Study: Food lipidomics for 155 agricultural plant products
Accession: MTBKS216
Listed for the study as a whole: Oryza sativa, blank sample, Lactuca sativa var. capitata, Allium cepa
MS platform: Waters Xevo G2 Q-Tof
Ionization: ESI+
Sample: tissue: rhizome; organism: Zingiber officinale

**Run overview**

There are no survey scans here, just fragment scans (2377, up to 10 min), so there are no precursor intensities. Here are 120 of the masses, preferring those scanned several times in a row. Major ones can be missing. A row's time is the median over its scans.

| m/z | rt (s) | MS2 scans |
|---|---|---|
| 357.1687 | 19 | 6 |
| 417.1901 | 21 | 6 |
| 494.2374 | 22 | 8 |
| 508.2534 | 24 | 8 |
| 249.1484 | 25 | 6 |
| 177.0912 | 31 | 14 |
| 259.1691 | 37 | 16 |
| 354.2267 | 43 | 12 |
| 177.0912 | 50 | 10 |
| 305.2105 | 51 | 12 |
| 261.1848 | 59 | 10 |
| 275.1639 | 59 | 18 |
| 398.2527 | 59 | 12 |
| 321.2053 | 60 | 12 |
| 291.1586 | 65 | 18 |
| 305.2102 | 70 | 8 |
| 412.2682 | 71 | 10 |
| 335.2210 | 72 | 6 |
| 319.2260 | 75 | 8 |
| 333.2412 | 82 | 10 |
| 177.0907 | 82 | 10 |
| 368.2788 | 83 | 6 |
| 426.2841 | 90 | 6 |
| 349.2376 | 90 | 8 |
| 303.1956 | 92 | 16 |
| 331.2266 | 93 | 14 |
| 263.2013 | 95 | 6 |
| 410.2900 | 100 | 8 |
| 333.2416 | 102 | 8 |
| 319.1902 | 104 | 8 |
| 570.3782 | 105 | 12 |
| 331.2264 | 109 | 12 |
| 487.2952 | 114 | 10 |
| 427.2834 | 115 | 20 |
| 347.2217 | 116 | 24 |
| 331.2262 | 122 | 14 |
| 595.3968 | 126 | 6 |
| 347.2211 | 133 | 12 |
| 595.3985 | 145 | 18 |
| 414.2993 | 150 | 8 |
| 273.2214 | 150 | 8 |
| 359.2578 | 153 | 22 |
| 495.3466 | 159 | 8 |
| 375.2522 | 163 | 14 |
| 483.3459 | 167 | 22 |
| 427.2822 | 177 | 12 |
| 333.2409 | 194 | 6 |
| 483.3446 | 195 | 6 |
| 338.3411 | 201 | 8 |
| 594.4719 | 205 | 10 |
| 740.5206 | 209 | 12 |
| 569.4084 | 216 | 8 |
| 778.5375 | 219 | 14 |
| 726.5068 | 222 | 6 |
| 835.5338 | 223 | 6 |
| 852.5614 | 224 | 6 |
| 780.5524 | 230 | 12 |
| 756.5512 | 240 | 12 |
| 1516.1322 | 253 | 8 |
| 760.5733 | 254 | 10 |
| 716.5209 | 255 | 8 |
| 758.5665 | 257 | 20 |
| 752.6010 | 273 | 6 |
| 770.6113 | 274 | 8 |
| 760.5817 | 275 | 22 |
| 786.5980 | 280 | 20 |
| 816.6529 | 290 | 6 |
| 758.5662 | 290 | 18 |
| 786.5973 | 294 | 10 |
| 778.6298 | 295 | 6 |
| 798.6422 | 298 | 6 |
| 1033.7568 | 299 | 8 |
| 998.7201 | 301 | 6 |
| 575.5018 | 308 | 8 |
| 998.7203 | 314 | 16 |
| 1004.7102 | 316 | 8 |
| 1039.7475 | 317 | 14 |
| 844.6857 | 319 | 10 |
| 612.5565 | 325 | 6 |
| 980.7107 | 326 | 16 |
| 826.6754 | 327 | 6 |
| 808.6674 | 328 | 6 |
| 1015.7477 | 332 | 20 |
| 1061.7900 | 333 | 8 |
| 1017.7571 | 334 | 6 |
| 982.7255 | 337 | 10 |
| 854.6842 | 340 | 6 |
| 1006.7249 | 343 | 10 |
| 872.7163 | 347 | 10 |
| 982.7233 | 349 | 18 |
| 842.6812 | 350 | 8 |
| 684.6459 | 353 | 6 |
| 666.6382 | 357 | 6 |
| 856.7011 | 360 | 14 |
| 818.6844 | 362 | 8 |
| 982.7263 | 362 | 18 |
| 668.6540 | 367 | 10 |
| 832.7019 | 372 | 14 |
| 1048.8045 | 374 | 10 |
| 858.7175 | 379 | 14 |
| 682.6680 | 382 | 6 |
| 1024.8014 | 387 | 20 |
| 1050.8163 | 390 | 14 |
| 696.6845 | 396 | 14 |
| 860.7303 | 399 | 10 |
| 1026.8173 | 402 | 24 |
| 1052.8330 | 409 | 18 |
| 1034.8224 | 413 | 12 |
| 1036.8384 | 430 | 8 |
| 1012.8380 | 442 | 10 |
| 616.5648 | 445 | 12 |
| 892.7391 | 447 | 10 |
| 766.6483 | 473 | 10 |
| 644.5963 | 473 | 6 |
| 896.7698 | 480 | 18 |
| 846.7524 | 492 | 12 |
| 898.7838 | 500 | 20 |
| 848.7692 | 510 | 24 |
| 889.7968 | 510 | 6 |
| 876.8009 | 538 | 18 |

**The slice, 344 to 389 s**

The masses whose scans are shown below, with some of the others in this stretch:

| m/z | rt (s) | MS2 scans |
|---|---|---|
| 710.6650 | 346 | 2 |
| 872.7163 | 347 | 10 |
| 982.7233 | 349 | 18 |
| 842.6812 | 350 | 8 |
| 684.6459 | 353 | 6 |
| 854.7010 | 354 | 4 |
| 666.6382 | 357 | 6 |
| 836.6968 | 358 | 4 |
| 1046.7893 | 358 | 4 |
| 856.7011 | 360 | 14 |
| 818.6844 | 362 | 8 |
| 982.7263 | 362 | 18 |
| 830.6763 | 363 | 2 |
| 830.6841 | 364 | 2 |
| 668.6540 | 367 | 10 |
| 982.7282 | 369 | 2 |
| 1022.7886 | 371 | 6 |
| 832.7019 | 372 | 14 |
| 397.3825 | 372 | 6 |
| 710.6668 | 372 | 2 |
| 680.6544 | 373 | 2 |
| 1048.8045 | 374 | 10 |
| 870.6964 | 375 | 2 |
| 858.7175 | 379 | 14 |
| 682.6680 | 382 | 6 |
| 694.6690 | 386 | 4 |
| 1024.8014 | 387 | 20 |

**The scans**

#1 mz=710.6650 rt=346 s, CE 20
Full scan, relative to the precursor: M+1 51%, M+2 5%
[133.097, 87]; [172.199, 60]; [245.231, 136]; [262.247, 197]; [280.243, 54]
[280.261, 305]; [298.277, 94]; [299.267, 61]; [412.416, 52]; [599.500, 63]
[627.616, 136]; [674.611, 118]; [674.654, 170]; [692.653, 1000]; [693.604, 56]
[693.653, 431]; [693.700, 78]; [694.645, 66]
Tentatively the lipid Cer 44:1;O4 (C44H87NO5, [M+H]+). The call may need more than this one scan.
Assigned peaks: 280.261 C18H34NO+; 298.277 C18H36NO2+; 412.416 C26H54NO2+; 692.653 C44H86NO4+ (loss of H2O)

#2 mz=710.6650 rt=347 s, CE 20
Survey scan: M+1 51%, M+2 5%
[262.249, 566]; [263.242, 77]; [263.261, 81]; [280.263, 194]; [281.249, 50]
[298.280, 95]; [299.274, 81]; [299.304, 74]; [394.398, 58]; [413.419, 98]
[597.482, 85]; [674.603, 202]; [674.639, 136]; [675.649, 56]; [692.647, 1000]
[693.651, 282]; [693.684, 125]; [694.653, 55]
Tentative composition C44H88NO5+. The call may need more than this one scan.

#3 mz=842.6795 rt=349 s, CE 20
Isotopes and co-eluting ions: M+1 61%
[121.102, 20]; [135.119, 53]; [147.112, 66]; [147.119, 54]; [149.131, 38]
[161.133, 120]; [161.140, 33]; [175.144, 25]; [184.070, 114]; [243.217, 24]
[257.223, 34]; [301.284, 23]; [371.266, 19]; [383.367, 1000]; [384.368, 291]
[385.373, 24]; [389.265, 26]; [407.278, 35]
Tentatively CCCCCC=CCC=CCCCCCCCC(=O)OCC1OC(OC2CCC3(C)C(=CCC4C3CCC3(C)C(C(C)CCC(C)C(C)C)CCC43)C2)C(O)C(O)C1O or a related isomer (C52H88O7, [M+NH4]+). Class: Steroids and steroid derivatives. A better scan would help confirm this.
Assigned peaks: 161.133 C12H17+; 383.367 C28H47+

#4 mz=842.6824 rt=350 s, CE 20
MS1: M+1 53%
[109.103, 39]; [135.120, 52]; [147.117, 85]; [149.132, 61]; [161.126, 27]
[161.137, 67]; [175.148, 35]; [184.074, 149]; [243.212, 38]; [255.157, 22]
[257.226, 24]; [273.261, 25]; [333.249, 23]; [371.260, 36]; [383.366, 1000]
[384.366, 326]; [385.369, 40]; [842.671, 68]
Tentatively CCCCCC=CCC=CCCCCCCCC(=O)OCC1OC(OC2CCC3(C)C(=CCC4C3CCC3(C)C(C(C)CCC(C)C(C)C)CCC43)C2)C(O)C(O)C1O or a related isomer (C52H88O7, [M+NH4]+). Class: Steroids and steroid derivatives.
Assigned peaks: 147.117 C11H15+; 149.132 C11H17+; 383.366 C28H47+

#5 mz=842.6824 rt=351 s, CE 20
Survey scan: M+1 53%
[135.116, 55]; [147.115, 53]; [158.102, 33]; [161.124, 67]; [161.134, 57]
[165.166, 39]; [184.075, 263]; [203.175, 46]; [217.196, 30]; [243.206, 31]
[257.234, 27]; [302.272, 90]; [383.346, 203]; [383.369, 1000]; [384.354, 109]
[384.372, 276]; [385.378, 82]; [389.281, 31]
Tentative composition C52H92NO7+. A better scan would help confirm this.
Assigned peaks: 135.116 C10H15+; 184.075 C12H10NO+; 302.272 C17H36NO3+; 383.369 C28H47+

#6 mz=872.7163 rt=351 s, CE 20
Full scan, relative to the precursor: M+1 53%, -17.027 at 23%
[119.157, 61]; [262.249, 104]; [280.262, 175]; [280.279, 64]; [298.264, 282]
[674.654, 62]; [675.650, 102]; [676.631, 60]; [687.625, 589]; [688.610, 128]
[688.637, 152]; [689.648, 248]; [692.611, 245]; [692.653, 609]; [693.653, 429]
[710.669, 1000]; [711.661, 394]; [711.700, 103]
Ion C50H98NO10+, likely [M+H]+ of C50H97NO10; structure open.
Assigned peaks: 280.262 C18H34NO+; 674.654 C48H84N+; 676.631 C43H82NO4+; 688.610 C40H82NO7+; 689.648 C45H85O4+; 692.653 C44H86NO4+; 693.653 C48H85O2+; 710.669 C44H88NO5+; 711.661 C48H87O3+; 711.700 C49H91O2+

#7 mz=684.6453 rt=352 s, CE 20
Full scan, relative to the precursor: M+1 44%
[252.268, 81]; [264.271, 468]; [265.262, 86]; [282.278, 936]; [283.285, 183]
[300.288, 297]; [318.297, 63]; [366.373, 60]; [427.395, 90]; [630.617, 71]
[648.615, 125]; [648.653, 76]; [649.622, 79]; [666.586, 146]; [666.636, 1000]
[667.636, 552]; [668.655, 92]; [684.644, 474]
Tentatively the lipid Cer 42:0;O4 (C42H85NO5, [M+H]+).
Assigned peaks: 252.268 C17H34N+; 264.271 C18H34N+; 282.278 C18H36NO+; 300.288 C18H38NO2+; 366.373 C24H48NO+; 630.617 C42H80NO2+ (loss of 3 H2O); 666.636 C42H84NO4+ (loss of H2O); 684.644 C42H86NO5+ precursor

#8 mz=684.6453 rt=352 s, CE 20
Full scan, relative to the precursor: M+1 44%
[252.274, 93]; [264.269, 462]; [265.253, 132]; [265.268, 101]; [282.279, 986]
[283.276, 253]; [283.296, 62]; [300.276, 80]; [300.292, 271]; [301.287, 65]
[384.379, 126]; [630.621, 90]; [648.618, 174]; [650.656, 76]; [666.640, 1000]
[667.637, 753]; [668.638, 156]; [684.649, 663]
Ion C42H86NO5+, likely [M+H]+ of C42H85NO5; structure open. Class: Sphingolipids.
Assigned peaks: 264.269 C18H34N+; 265.253 C18H33O+; 282.279 C18H36NO+; 300.292 C18H38NO2+; 301.287 C22H37+; 630.621 C42H80NO2+ (loss of 3 H2O); 666.640 C42H84NO4+ (loss of H2O); 684.649 C42H86NO5+ precursor

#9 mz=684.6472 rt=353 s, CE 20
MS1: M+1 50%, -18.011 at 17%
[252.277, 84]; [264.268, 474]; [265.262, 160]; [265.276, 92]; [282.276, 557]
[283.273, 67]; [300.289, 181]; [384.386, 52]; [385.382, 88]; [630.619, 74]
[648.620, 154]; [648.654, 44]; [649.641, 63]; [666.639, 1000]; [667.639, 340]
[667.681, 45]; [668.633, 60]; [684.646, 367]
Ion C42H86NO5+, likely [M+H]+ of C42H85NO5; structure open. Class: Sphingolipids. A better scan would help confirm this.
Assigned peaks: 264.268 C18H34N+; 300.289 C18H38NO2+; 384.386 C24H50NO2+; 630.619 C42H80NO2+ (loss of 3 H2O); 666.639 C42H84NO4+ (loss of H2O); 684.646 C42H86NO5+ precursor

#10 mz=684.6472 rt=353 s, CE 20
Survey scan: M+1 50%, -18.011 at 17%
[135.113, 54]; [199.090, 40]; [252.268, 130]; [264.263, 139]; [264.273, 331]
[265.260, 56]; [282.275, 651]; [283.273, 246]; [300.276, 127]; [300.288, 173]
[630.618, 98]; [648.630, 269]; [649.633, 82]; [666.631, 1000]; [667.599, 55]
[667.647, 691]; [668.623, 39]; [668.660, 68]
Ion formula C42H86NO5+; adduct and structure open. A better scan would help confirm this.

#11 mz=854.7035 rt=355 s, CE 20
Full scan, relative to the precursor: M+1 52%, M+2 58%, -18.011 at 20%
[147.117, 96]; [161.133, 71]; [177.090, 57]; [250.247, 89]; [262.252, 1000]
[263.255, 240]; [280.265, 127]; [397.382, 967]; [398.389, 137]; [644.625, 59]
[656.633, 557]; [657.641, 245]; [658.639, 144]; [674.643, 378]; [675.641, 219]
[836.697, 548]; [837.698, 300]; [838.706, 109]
Losses from the precursor: H2O to 836.697, C6H12O6 to 674.643. Low-mass fragments fit 161.133 C12H17+, 147.117 C11H15+. No confident formula. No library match. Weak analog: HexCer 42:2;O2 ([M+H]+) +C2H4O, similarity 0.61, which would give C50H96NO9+.

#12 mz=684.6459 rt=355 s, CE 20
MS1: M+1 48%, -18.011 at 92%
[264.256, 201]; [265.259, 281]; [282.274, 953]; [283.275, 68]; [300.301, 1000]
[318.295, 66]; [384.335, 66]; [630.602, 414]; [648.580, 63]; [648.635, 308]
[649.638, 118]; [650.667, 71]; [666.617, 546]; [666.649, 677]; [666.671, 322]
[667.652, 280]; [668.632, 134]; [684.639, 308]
Ion C42H86NO5+, likely [M+H]+ of C42H85NO5; structure open. Class: Sphingolipids. A better scan would help confirm this.
Assigned peaks: 630.602 C38H80NO5+ (loss of C4H6); 648.635 C42H82NO3+ (loss of 2 H2O)

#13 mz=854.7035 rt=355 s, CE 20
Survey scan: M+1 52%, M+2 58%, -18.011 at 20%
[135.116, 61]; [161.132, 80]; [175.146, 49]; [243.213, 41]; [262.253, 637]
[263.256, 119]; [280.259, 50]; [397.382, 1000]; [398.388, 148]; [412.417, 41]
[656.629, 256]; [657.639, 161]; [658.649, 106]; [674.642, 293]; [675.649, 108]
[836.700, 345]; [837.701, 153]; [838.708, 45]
Tentatively the lipid HexCer 44:2;O3 (C50H95NO9, [M+H]+).
Assigned peaks: 135.116 C10H15+; 161.132 C12H17+; 175.146 C13H19+; 243.213 C18H27+; 262.253 C18H32N+; 397.382 C29H49+; 412.417 C26H54NO2+; 656.629 C44H82NO2+; 658.649 C44H84NO2+; 674.642 C44H84NO3+; 675.649 C48H83O+; 836.700 C50H94NO8+ (loss of H2O)

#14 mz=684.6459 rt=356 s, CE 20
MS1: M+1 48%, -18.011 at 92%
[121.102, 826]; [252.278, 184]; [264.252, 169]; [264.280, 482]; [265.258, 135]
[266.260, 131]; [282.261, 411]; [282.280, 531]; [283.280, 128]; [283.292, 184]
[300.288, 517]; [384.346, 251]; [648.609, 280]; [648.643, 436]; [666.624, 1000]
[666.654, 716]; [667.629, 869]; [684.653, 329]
Ion formula C42H86NO5+; adduct and structure open. Class: Sphingolipids. A better scan would help confirm this.
Assigned peaks: 121.102 C9H13+; 282.280 C18H36NO+; 300.288 C18H38NO2+; 384.346 C23H46NO3+; 667.629 C42H83O5+ (loss of NH3); 684.653 C42H86NO5+ precursor

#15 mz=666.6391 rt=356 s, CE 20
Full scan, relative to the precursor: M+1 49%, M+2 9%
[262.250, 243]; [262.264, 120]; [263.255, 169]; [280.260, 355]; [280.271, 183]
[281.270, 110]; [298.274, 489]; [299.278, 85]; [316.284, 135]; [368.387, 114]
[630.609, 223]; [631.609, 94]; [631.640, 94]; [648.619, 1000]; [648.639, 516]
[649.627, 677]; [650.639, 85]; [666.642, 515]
Ion formula C42H84NO4+; adduct and structure open. A better scan would help confirm this.

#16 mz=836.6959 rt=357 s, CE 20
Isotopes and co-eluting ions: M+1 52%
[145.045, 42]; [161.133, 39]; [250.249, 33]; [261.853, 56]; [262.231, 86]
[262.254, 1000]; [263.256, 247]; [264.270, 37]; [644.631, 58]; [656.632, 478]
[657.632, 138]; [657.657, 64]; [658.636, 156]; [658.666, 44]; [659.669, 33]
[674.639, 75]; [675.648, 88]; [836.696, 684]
Elutes with scan 13, and the two masses fit one molecule, C50H95NO9, as [M+H]+ there and [M+H-H2O]+ here. From this scan alone: Likely the lipid HexCer 44:3;O2 (C50H93NO8, [M+H]+).
Assigned peaks: 262.254 C18H32N+; 644.631 C43H82NO2+; 656.632 C44H82NO2+; 657.632 C48H81+; 657.657 C45H85O2+; 674.639 C44H84NO3+; 675.648 C48H83O+; 836.696 C50H94NO8+ precursor

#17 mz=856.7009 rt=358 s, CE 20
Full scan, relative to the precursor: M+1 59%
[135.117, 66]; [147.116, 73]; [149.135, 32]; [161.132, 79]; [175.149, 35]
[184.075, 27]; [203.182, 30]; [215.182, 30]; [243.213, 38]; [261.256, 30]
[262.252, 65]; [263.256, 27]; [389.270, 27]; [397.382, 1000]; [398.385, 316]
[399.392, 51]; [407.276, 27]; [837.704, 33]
Tentatively CCCCCC=CCC=CCCCCCCCC(=O)OCC1OC(OC2CCC3(C)C(=CCC4C3CCC3(C)C(C(C)CCC(CC)C(C)C)CCC43)C2)C(O)C(O)C1O or a related isomer (C53H90O7, [M+NH4]+). Class: Steroids and steroid derivatives.
Assigned peaks: 135.117 C10H15+; 147.116 C11H15+; 161.132 C12H17+; 262.252 C18H32N+; 397.382 C29H49+

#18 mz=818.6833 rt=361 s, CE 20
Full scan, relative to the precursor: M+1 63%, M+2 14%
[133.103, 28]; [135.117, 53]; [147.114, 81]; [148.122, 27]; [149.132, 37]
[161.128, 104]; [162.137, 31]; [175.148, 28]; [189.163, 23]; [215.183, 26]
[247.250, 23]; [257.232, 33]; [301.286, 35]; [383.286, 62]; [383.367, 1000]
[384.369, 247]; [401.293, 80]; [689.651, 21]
Tentatively CCCCCCCCCCCCCCCC(=O)OCC1OC(OC2CCC3(C)C(=CCC4C3CCC3(C)C(C(C)CCC(C)C(C)C)CCC43)C2)C(O)C(O)C1O or a related isomer (C50H88O7, [M+NH4]+). Class: Steroids and steroid derivatives.
Assigned peaks: 135.117 C10H15+; 383.367 C28H47+

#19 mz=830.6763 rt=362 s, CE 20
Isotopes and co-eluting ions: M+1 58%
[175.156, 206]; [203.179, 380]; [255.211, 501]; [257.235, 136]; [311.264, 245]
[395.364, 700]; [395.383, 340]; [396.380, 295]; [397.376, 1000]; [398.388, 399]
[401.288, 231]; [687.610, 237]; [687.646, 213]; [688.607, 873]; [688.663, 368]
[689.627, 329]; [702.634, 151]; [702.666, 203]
Ion formula C51H92NO7+; adduct and structure open. Class: Steroids and steroid derivatives. A better scan would help confirm this.
Assigned peaks: 203.179 C15H23+; 255.211 C19H27+; 395.364 C29H47+; 396.380 C25H50NO2+; 688.607 C40H82NO7+; 688.663 C45H86NO3+; 702.634 C45H84NO4+

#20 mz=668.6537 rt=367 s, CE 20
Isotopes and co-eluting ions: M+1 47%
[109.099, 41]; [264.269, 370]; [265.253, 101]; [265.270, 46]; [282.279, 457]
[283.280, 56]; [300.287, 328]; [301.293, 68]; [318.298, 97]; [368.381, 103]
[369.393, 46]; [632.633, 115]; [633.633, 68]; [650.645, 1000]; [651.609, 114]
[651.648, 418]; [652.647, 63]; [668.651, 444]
Likely the lipid Cer 42:0;O3 (C42H85NO4, [M+H]+).
Assigned peaks: 264.269 C18H34N+; 265.253 C18H33O+; 282.279 C18H36NO+; 300.287 C18H38NO2+; 318.298 C18H40NO3+; 632.633 C42H82NO2+ (loss of 2 H2O); 650.645 C42H84NO3+ (loss of H2O); 668.651 C42H86NO4+ precursor

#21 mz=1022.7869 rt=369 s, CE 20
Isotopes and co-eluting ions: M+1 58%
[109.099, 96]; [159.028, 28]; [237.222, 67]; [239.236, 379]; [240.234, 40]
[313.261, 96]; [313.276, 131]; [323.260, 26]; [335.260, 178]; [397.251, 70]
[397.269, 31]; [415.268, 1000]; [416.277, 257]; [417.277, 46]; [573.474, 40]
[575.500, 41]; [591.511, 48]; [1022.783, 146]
Tentatively CCC=CCC=CCC=CCCCCCCCC(=O)OCC(COC1OC(C(=O)O)C(O)C(O)C1OC(=O)CCCCCCCCCCCCCCC)OC(=O)CCCCCCCCCCCCCCC or a related isomer (C59H104O12, [M+NH4]+). Class: Organooxygen compounds. A better scan would help confirm this.
Assigned peaks: 237.222 C16H29O+; 239.236 C16H31O+; 335.260 C21H35O3+; 397.251 C29H33O+; 415.268 C22H39O7+; 417.277 C29H37O2+; 575.500 C37H67O4+; 1022.783 C59H108NO12+ precursor

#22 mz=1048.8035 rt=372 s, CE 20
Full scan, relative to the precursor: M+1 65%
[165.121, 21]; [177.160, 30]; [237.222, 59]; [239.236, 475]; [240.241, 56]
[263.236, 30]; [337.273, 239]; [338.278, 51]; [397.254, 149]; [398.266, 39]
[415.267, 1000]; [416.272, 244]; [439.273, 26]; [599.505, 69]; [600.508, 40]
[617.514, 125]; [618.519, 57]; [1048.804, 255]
Tentatively CCCCCC=CCC=CCCCCCCCC(=O)OCC(COC1OC(C(=O)O)C(O)C(O)C1OC(=O)CCCCCCCCCCCCCCC)OC(=O)CCCCCCCC=CCC=CCCCCC or a related isomer (C61H106O12, [M+NH4]+).
Assigned peaks: 237.222 C16H29O+; 239.236 C16H31O+; 337.273 C21H37O3+; 397.254 C29H33O+; 599.505 C39H67O4+; 617.514 C39H69O5+; 1048.804 C61H110NO12+ precursor

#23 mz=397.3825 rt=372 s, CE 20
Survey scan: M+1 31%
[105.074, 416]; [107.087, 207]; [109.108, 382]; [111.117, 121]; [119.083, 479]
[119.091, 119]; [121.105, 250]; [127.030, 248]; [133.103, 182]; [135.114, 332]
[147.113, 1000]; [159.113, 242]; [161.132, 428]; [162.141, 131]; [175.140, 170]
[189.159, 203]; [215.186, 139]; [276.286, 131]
Ion formula C29H49+; adduct and structure open. A better scan would help confirm this. Some main peaks are unassigned, so the spectrum may be mixed.

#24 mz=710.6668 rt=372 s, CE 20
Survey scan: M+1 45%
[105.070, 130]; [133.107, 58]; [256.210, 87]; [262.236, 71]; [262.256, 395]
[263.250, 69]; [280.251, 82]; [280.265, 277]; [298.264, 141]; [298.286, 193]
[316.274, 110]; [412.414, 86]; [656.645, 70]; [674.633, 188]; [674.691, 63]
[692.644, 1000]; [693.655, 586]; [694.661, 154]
Tentative composition C44H88NO5+. A better scan would help confirm this. Some main peaks are unassigned, so the spectrum may be mixed.

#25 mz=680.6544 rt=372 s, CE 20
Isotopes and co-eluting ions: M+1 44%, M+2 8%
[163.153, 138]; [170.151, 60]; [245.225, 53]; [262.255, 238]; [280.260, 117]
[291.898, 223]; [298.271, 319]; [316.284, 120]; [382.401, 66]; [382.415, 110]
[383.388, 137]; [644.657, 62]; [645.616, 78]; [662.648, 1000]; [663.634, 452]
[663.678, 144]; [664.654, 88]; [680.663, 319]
Tentative composition C43H86NO4+. Class: Sphingolipids.
Assigned peaks: 245.225 C18H29+; 262.255 C18H32N+; 298.271 C18H36NO2+; 316.284 C18H38NO3+; 382.401 C25H52NO+; 383.388 C25H51O2+; 645.616 C43H81O3+ (loss of H2O + NH3); 662.648 C43H84NO3+ (loss of H2O); 663.634 C43H83O4+ (loss of NH3); 680.663 C43H86NO4+ precursor

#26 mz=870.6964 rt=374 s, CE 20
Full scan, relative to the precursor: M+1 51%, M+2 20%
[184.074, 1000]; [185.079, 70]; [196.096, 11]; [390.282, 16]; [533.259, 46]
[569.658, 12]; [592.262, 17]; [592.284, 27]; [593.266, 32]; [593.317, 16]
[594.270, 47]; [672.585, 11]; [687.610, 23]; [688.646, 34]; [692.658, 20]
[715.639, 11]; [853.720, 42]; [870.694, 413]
Level 3: PC 42:2 | C50H96NO8P | [M+H]+. Only the total of carbons and double bonds is known.
Assigned peaks: 184.074 C5H15NO4P+; 870.694 C50H97NO8P+ precursor

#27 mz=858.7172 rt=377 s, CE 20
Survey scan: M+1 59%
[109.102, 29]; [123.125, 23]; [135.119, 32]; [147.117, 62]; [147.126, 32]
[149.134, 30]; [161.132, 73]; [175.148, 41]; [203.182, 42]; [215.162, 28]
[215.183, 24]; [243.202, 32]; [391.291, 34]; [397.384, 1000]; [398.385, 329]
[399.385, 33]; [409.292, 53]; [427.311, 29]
Tentatively Sitoindoside II, CCCCCCCCC=CCCCCCCCC(=O)OCC1OC(OC2CCC3(C)C(=CCC4C3CCC3(C)C(C(C)CCC(CC)C(C)C)CCC43)C2)C(O)C(O)C1O or a related isomer (C53H92O7, [M+NH4]+). Class: Steroids and steroid derivatives.
Assigned peaks: 147.117 C11H15+; 161.132 C12H17+; 175.148 C13H19+; 397.384 C29H49+

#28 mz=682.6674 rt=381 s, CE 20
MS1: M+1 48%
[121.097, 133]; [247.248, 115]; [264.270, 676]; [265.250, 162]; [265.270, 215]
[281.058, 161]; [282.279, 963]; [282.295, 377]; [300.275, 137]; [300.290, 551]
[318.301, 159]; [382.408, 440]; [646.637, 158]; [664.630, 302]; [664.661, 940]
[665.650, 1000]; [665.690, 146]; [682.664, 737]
Tentatively the lipid Cer 43:0;O3 (C43H87NO4, [M+H]+).
Assigned peaks: 264.270 C18H34N+; 265.250 C18H33O+; 282.279 C18H36NO+; 300.290 C18H38NO2+; 318.301 C18H40NO3+; 382.408 C25H52NO+; 664.661 C43H86NO3+ (loss of H2O); 665.650 C43H85O4+ (loss of NH3); 682.664 C43H88NO4+ precursor

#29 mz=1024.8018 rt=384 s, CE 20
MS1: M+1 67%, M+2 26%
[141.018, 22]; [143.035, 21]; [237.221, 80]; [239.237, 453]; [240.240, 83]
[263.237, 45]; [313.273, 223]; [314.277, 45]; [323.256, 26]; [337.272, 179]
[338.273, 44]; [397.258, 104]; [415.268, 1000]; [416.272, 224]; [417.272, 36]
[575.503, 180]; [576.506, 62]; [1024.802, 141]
Tentatively CCCCCC=CCC=CCCCCCCCC(=O)OCC(COC1OC(C(=O)O)C(O)C(O)C1OC(=O)CCCCCCCCCCCCCCC)OC(=O)CCCCCCCCCCCCCCC or a related isomer (C59H106O12, [M+NH4]+). Class: Organooxygen compounds.
Assigned peaks: 237.221 C16H29O+; 239.237 C16H31O+; 263.237 C18H31O+; 313.273 C19H37O3+; 337.272 C21H37O3+; 397.258 C22H37O6+; 415.268 C22H39O7+; 575.503 C37H67O4+; 1024.802 C59H110NO12+ precursor

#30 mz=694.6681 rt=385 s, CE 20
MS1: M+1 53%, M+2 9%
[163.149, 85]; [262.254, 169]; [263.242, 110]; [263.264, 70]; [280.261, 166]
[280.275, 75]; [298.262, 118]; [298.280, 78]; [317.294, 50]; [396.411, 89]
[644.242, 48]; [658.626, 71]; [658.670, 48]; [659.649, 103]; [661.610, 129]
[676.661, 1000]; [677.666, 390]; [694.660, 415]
Tentative composition C44H88NO4+.
Assigned peaks: 163.149 C12H19+; 262.254 C18H32N+; 280.261 C18H34NO+; 676.661 C44H86NO3+ (loss of H2O)

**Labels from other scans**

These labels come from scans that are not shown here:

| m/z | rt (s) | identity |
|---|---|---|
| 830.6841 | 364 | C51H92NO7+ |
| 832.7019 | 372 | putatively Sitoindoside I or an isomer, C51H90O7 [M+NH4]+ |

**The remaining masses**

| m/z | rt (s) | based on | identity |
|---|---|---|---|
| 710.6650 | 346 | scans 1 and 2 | tentatively Cer 44:1;O4, C44H87NO5 [M+H]+ |
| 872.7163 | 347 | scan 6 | probably C50H97NO10 [M+H]+ |
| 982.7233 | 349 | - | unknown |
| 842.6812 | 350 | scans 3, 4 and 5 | tentatively CCCCCC=CCC=CCCCCCCCC(=O)OCC1OC(OC2CCC3(C)C(=CCC4C3CCC3(C)C(C(C)CCC(C)C(C)C)CCC43)C2)C(O)C(O)C1O or an isomer, C52H88O7 [M+NH4]+ |
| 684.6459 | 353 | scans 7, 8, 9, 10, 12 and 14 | tentatively Cer 42:0;O4, C42H85NO5 [M+H]+ |
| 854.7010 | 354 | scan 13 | tentatively HexCer 44:2;O3, C50H95NO9 [M+H]+ |
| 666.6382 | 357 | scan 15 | probably C42H84NO4+ |
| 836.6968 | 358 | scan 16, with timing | likely HexCer 44:3;O2, C50H93NO8 [M+H]+, though it may just be [M+H-H2O]+ of the molecule that gives 854.7010 (tentatively HexCer 44:2;O3) |
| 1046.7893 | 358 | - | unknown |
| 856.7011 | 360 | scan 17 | tentatively CCCCCC=CCC=CCCCCCCCC(=O)OCC1OC(OC2CCC3(C)C(=CCC4C3CCC3(C)C(C(C)CCC(CC)C(C)C)CCC43)C2)C(O)C(O)C1O or an isomer, C53H90O7 [M+NH4]+ |
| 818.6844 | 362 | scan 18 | tentatively CCCCCCCCCCCCCCCC(=O)OCC1OC(OC2CCC3(C)C(=CCC4C3CCC3(C)C(C(C)CCC(C)C(C)C)CCC43)C2)C(O)C(O)C1O or an isomer, C50H88O7 [M+NH4]+ |
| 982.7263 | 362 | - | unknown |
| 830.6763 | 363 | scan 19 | probably C51H92NO7+ |
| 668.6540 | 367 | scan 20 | likely Cer 42:0;O3, C42H85NO4 [M+H]+ |
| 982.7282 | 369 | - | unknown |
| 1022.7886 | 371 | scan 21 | tentatively CCC=CCC=CCC=CCCCCCCCC(=O)OCC(COC1OC(C(=O)O)C(O)C(O)C1OC(=O)CCCCCCCCCCCCCCC)OC(=O)CCCCCCCCCCCCCCC or an isomer, C59H104O12 [M+NH4]+ |
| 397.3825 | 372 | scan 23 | probably C29H49+ (the spectrum may be mixed) |
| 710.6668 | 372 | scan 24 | tentatively C44H88NO5+ (the spectrum may be mixed) |
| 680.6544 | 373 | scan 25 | tentatively C43H86NO4+ |
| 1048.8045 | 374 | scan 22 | tentatively CCCCCC=CCC=CCCCCCCCC(=O)OCC(COC1OC(C(=O)O)C(O)C(O)C1OC(=O)CCCCCCCCCCCCCCC)OC(=O)CCCCCCCC=CCC=CCCCCC or an isomer, C61H106O12 [M+NH4]+ |
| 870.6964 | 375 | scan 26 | PC 42:2, C50H96NO8P [M+H]+ |
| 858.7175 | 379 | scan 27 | tentatively Sitoindoside II or an isomer, C53H92O7 [M+NH4]+ |
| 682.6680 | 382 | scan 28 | tentatively Cer 43:0;O3, C43H87NO4 [M+H]+ |
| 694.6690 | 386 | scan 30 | tentatively C44H88NO4+ |
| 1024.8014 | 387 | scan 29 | tentatively CCCCCC=CCC=CCCCCCCCC(=O)OCC(COC1OC(C(=O)O)C(O)C(O)C1OC(=O)CCCCCCCCCCCCCCC)OC(=O)CCCCCCCCCCCCCCC or an isomer, C59H106O12 [M+NH4]+ |